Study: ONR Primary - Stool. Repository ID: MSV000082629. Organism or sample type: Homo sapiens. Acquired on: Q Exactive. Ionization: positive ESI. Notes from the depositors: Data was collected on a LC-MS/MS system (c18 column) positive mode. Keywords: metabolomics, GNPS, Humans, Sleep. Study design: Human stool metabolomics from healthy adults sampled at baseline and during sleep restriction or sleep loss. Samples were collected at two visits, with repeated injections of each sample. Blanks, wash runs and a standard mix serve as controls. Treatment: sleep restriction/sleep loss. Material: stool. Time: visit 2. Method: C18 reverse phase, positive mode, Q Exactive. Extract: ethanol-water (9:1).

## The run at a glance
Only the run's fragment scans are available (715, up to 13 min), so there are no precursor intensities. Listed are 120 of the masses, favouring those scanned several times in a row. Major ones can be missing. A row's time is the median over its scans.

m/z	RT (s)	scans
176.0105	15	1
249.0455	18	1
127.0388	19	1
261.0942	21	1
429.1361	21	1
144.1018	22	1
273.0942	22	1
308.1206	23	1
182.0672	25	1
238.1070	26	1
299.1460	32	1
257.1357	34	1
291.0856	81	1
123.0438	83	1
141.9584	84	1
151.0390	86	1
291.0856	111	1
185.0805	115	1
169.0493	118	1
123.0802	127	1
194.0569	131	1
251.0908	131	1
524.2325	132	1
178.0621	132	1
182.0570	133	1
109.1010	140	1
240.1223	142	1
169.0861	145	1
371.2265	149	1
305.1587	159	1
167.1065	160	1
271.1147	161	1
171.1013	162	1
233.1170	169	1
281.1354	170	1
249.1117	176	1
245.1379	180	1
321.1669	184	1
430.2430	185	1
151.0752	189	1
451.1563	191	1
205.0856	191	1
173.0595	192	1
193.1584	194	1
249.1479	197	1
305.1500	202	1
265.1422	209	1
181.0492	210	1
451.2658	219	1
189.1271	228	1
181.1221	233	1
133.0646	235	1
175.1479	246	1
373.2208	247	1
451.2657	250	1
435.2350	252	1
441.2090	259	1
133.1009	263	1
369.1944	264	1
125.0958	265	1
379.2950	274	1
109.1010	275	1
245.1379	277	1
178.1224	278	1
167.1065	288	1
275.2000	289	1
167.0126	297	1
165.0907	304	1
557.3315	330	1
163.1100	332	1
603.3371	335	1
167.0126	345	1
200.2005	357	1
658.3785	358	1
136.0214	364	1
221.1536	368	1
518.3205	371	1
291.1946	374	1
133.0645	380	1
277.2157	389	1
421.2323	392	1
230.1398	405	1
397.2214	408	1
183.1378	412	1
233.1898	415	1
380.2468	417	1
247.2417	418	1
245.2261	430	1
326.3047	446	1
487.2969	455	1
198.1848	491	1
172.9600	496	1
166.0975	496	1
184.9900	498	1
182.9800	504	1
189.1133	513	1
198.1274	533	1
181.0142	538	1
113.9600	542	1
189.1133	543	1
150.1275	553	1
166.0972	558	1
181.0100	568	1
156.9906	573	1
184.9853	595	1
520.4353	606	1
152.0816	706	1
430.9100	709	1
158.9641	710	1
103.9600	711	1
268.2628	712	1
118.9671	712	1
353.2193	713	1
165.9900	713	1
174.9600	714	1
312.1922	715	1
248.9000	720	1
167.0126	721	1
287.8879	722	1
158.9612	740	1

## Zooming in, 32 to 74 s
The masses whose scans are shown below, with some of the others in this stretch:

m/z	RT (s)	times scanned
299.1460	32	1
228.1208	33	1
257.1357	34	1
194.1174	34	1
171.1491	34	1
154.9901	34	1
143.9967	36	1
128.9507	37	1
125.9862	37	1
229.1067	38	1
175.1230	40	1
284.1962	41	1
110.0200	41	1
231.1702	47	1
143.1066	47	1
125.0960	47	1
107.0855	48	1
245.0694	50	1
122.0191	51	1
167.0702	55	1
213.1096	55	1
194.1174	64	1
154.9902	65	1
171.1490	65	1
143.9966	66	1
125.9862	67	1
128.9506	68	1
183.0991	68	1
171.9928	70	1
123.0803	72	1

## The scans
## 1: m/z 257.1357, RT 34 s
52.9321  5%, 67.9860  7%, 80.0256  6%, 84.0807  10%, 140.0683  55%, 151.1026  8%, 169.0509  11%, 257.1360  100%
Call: Fragments with one fitting formula: 84.0807 C5H10N+. Commonly read as 84.0807 (lysine or pipecolate immonium), though other structures fit.

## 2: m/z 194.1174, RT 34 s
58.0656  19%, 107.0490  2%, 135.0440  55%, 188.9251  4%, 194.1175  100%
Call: [M]+ of C11H16NO2; a weak lead is (4-carboxyphenyl)methyl-trimethylazanium, C[N+](C)(C)Cc1ccc(C(=O)O)cc1 or something close to it. Confidence 0.52.
Possible structures for C11H16NO2 [M]+ (probability):
- (4-carboxyphenyl)methyl-trimethylazanium, C[N+](C)(C)Cc1ccc(C(=O)O)cc1: 35%
- (3-carboxyphenyl)methyl-trimethylazanium, C[N+](C)(C)Cc1cccc(C(=O)O)c1: 6%
- not listed: 59%
Peaks:
- 58.0656 = C3H8N+
- 107.0490 = C7H7O+ (C4H9NO lost)
- 135.0440 = C8H7O2+ (C3H9N lost)
- 194.1175 = precursor

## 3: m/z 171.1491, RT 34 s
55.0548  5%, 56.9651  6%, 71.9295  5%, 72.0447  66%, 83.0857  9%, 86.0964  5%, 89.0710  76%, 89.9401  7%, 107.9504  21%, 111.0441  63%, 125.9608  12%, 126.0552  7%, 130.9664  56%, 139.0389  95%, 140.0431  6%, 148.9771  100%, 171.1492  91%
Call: Ion formula C9H19N2O+; adduct and structure open. Much of the strong signal is not assigned to this ion.

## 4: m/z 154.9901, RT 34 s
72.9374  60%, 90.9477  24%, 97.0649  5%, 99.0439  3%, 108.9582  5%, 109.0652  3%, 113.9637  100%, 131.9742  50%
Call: Likely inorganic or metal-containing ion. Confidence 0.80.

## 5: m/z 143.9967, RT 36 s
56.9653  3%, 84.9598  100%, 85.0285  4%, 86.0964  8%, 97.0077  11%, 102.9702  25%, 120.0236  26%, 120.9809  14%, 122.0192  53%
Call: Likely inorganic or metal-containing ion. This scan alone may not settle the call. Confidence 0.78.

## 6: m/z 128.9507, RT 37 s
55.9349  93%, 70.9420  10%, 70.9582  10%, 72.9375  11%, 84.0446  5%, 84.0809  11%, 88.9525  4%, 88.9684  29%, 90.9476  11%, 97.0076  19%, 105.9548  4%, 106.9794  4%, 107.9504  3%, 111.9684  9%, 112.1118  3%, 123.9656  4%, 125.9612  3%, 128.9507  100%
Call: Likely inorganic or metal-containing ion. Confidence 0.80.

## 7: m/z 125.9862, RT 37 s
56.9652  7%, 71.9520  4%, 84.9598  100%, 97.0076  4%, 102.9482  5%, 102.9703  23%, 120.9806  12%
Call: Likely inorganic or metal-containing ion. Confidence 0.80.

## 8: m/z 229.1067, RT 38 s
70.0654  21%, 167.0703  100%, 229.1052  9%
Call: Fragments with one fitting formula: 167.0703 C9H11O3+, 70.0654 C4H8N+. Commonly read as 70.0654 (proline immonium), though other structures fit.

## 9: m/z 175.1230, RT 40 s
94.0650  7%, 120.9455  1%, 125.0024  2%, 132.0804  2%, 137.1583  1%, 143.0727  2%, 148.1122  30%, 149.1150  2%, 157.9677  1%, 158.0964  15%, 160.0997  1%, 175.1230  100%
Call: C11H15N2+; most likely C11H14N2 as [M+H]+. No structure assigned. Confidence 0.87.
Peaks:
- 94.0650 = C6H8N+ (C5H7N lost)
- 132.0804 = C9H10N+ (C2H5N lost)
- 148.1122 = C10H14N+ (HCN lost)
- 158.0964 = C11H12N+ (NH3 lost)
- 175.1230 = precursor

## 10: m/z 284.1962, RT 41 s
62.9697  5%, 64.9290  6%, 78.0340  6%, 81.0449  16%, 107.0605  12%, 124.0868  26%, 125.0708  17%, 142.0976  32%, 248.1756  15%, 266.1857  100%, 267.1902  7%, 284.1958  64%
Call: C14H26N3O3+; most likely C14H25N3O3 as [M+H]+. No structure assigned. Confidence 0.98.
Possible structures for C14H25N3O3 [M+H]+ (probability):
- CCCCCC(O)CC(=O)NC(CO)Cc1cnc[nH]1 (in silico): 7%
- CCC(O)CCCCC(=O)NC(CO)Cc1cnc[nH]1 (in silico): 3%
- O=C(CCCCCCCO)NC(CO)Cc1cnc[nH]1 (in silico): 3%
- not listed: 87%
Peaks:
- 78.0340 = C5H4N+
- 81.0449 = C4H5N2+
- 107.0605 = C6H7N2+
- 124.0868 = C6H10N3+
- 125.0708 = C6H9N2O+
- 142.0976 = C6H12N3O+
- 248.1756 = C14H22N3O+ (2 H2O lost)
- 266.1857 = C14H24N3O2+ (H2O lost)
- 284.1958 = precursor

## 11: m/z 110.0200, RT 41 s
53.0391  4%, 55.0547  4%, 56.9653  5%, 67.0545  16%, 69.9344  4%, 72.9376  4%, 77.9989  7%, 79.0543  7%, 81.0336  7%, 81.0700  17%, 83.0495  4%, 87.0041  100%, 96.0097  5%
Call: Likely inorganic or metal-containing ion. This scan alone may not settle the call. Confidence 0.90.

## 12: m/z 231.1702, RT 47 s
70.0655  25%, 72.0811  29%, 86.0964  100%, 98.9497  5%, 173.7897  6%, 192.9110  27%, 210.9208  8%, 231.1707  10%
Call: C11H23N2O3+; most likely C11H22N2O3 as [M+H]+. No structure assigned. Confidence 0.95. Class: Carboxylic acids and derivatives.
Possible structures for C11H22N2O3 [M+H]+ (probability):
- Valylleucine, CC(C)CC(NC(=O)C(N)C(C)C)C(=O)O: 18%
- ValylIsoleucine, CCC(C)C(NC(=O)C(N)C(C)C)C(=O)O: 8%
- not listed: 74%
Peaks:
- 70.0655 = C4H8N+
- 72.0811 = C4H10N+
- 86.0964 = C5H12N+
- 231.1707 = precursor

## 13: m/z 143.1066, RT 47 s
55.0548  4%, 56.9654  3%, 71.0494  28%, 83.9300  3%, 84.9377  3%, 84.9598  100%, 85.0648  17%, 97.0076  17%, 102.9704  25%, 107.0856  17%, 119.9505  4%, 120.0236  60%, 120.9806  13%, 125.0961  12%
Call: Ion formula C8H15O2+; adduct and structure open. Much of the strong signal is not assigned to this ion.

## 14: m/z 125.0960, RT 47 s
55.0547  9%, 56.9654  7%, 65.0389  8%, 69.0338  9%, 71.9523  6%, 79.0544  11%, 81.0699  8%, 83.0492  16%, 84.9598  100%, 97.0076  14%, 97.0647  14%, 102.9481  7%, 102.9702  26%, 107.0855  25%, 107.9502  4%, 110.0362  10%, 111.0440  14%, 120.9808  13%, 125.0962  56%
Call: Tentative composition C8H13O+. Much of the strong signal is not assigned to this ion.

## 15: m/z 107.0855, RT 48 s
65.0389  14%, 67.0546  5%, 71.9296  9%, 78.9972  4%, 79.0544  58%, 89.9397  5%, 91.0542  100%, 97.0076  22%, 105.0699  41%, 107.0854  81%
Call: Ion formula C8H11+; adduct and structure open. Confidence 1.00.
Peaks:
- 65.0389 = C5H5+ (C3H6 lost)
- 67.0546 = C5H7+ (C3H4 lost)
- 79.0544 = C6H7+ (C2H4 lost)
- 91.0542 = C7H7+ (CH4 lost)
- 107.0854 = precursor

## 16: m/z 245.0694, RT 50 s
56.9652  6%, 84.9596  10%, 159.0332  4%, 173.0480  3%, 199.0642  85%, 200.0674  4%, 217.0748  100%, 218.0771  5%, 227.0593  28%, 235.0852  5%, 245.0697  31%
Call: Likely metal adduct ion. Confidence 0.85.

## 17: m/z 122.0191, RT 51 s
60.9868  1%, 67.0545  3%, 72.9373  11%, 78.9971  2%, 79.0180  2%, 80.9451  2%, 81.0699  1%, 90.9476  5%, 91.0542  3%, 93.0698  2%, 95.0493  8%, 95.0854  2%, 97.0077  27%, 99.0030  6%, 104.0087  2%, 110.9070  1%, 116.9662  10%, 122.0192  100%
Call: Likely inorganic or metal-containing ion. This scan alone may not settle the call. Confidence 0.78.

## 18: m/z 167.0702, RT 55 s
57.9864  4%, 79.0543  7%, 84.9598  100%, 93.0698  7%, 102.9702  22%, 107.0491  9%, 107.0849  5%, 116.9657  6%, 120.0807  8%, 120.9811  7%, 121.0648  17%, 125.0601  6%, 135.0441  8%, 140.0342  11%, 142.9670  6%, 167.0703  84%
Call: Ion formula C9H11O3+; adduct and structure open. Much of the strong signal is not assigned to this ion.

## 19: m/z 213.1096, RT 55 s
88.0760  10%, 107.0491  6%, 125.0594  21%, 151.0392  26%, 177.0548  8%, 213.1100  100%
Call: Fragments with one fitting formula: 88.0760 C4H10NO+.

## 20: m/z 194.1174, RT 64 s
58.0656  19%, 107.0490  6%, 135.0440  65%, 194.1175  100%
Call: C11H16NO2+; most likely C11H16NO2 as [M]+. No structure assigned. Confidence 0.88.
Possible structures for C11H16NO2 [M]+ (probability):
- (4-carboxyphenyl)methyl-trimethylazanium, C[N+](C)(C)Cc1ccc(C(=O)O)cc1: 54%
- (3-carboxyphenyl)methyl-trimethylazanium, C[N+](C)(C)Cc1cccc(C(=O)O)c1: 6%
- not listed: 40%
Peaks:
- 58.0656 = C3H8N+
- 107.0490 = C7H7O+ (C4H9NO lost)
- 135.0440 = C8H7O2+ (C3H9N lost)
- 194.1175 = precursor

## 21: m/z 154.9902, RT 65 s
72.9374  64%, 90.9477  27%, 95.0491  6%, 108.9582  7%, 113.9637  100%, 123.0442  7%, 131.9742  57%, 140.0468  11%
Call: Likely inorganic or metal-containing ion. Confidence 0.80.

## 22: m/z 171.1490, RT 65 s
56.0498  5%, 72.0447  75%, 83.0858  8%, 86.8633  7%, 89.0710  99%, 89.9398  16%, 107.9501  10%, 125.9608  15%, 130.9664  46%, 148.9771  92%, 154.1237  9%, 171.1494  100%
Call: Tentatively 3-Cyclohexyl-1,1-dimethylurea, CN(C)C(=O)NC1CCCCC1 (C9H18N2O, [M+H]+).

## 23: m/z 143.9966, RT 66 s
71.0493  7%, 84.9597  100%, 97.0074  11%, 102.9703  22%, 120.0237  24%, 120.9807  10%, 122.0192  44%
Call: Likely inorganic or metal-containing ion. This scan alone may not settle the call. Confidence 0.78.

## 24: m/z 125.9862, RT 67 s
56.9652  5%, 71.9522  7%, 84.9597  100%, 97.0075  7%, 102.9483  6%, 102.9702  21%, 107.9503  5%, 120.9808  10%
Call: Likely calcium adduct ion: CaC3H4NO2+. Confidence 0.65.

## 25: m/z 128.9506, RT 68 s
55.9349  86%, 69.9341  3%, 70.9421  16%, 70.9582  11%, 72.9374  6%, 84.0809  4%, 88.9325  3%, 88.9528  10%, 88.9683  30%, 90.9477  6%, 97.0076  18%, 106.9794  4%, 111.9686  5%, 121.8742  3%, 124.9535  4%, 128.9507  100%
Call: Likely inorganic or metal-containing ion. Confidence 0.80.

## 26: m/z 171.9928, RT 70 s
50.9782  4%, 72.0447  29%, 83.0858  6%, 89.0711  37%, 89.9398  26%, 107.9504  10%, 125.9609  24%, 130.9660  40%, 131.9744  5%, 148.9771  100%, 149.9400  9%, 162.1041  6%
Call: Likely inorganic or metal-containing ion. Confidence 0.80.

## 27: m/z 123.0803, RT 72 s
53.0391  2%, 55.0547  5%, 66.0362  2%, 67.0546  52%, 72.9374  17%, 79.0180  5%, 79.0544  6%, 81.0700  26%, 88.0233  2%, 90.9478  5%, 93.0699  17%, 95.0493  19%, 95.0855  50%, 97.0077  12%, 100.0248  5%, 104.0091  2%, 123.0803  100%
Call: Ion formula C8H11O+; adduct and structure open. Confidence 1.00.
Peaks:
- 53.0391 = C4H5+ (C4H6O lost)
- 55.0547 = C4H7+ (C4H4O lost)
- 67.0546 = C5H7+ (C3H4O lost)
- 79.0180 = C5H3O+ (C3H8 lost)
- 79.0544 = C6H7+ (C2H4O lost)
- 81.0700 = C6H9+ (C2H2O lost)
- 93.0699 = C7H9+ (CH2O lost)
- 95.0493 = C6H7O+ (C2H4 lost)
- 95.0855 = C7H11+ (CO lost)
- 123.0803 = precursor

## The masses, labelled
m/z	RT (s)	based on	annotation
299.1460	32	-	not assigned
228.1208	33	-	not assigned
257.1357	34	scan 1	not assigned
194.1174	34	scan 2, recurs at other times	tentatively (4-carboxyphenyl)methyl-trimethylazanium or an isomer, C11H16NO2 [M]+, usually a lab contaminant (perhaps background, or a peak's tail)
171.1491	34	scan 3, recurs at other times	probably C9H19N2O+ (the spectrum may be mixed) (perhaps background, or a peak's tail)
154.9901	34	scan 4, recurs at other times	probably an inorganic or metal-containing ion (perhaps background, or a peak's tail)
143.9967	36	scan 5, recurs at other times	probably an inorganic or metal-containing ion (perhaps background, or a peak's tail)
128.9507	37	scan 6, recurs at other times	probably an inorganic or metal-containing ion (perhaps background, or a peak's tail)
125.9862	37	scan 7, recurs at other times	probably an inorganic or metal-containing ion (perhaps background, or a peak's tail)
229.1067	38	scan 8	not assigned
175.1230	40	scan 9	probably C11H14N2 [M+H]+
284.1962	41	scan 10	probably C14H25N3O3 [M+H]+
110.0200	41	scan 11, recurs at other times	probably an inorganic or metal-containing ion (perhaps background, or a peak's tail)
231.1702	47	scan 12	probably C11H22N2O3 [M+H]+
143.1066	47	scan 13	probably C8H15O2+ (the spectrum may be mixed)
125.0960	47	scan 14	tentatively C8H13O+ (the spectrum may be mixed)
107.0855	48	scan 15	C8H11+
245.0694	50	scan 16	probably a metal adduct ion
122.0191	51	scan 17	probably an inorganic or metal-containing ion
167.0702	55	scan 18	probably C9H11O3+ (the spectrum may be mixed)
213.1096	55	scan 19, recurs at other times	not assigned (perhaps background, or a peak's tail)
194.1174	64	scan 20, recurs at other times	probably C11H16NO2 [M]+ (perhaps background, or a peak's tail)
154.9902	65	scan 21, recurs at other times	probably an inorganic or metal-containing ion (perhaps background, or a peak's tail)
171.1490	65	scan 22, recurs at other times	tentatively 3-Cyclohexyl-1,1-dimethylurea, C9H18N2O [M+H]+ (perhaps background, or a peak's tail)
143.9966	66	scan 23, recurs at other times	probably an inorganic or metal-containing ion (perhaps background, or a peak's tail)
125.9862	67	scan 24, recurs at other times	probably a calcium adduct ion (perhaps background, or a peak's tail)
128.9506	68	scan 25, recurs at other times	probably an inorganic or metal-containing ion (perhaps background, or a peak's tail)
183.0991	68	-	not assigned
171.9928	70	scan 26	probably an inorganic or metal-containing ion
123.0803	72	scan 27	C8H11O+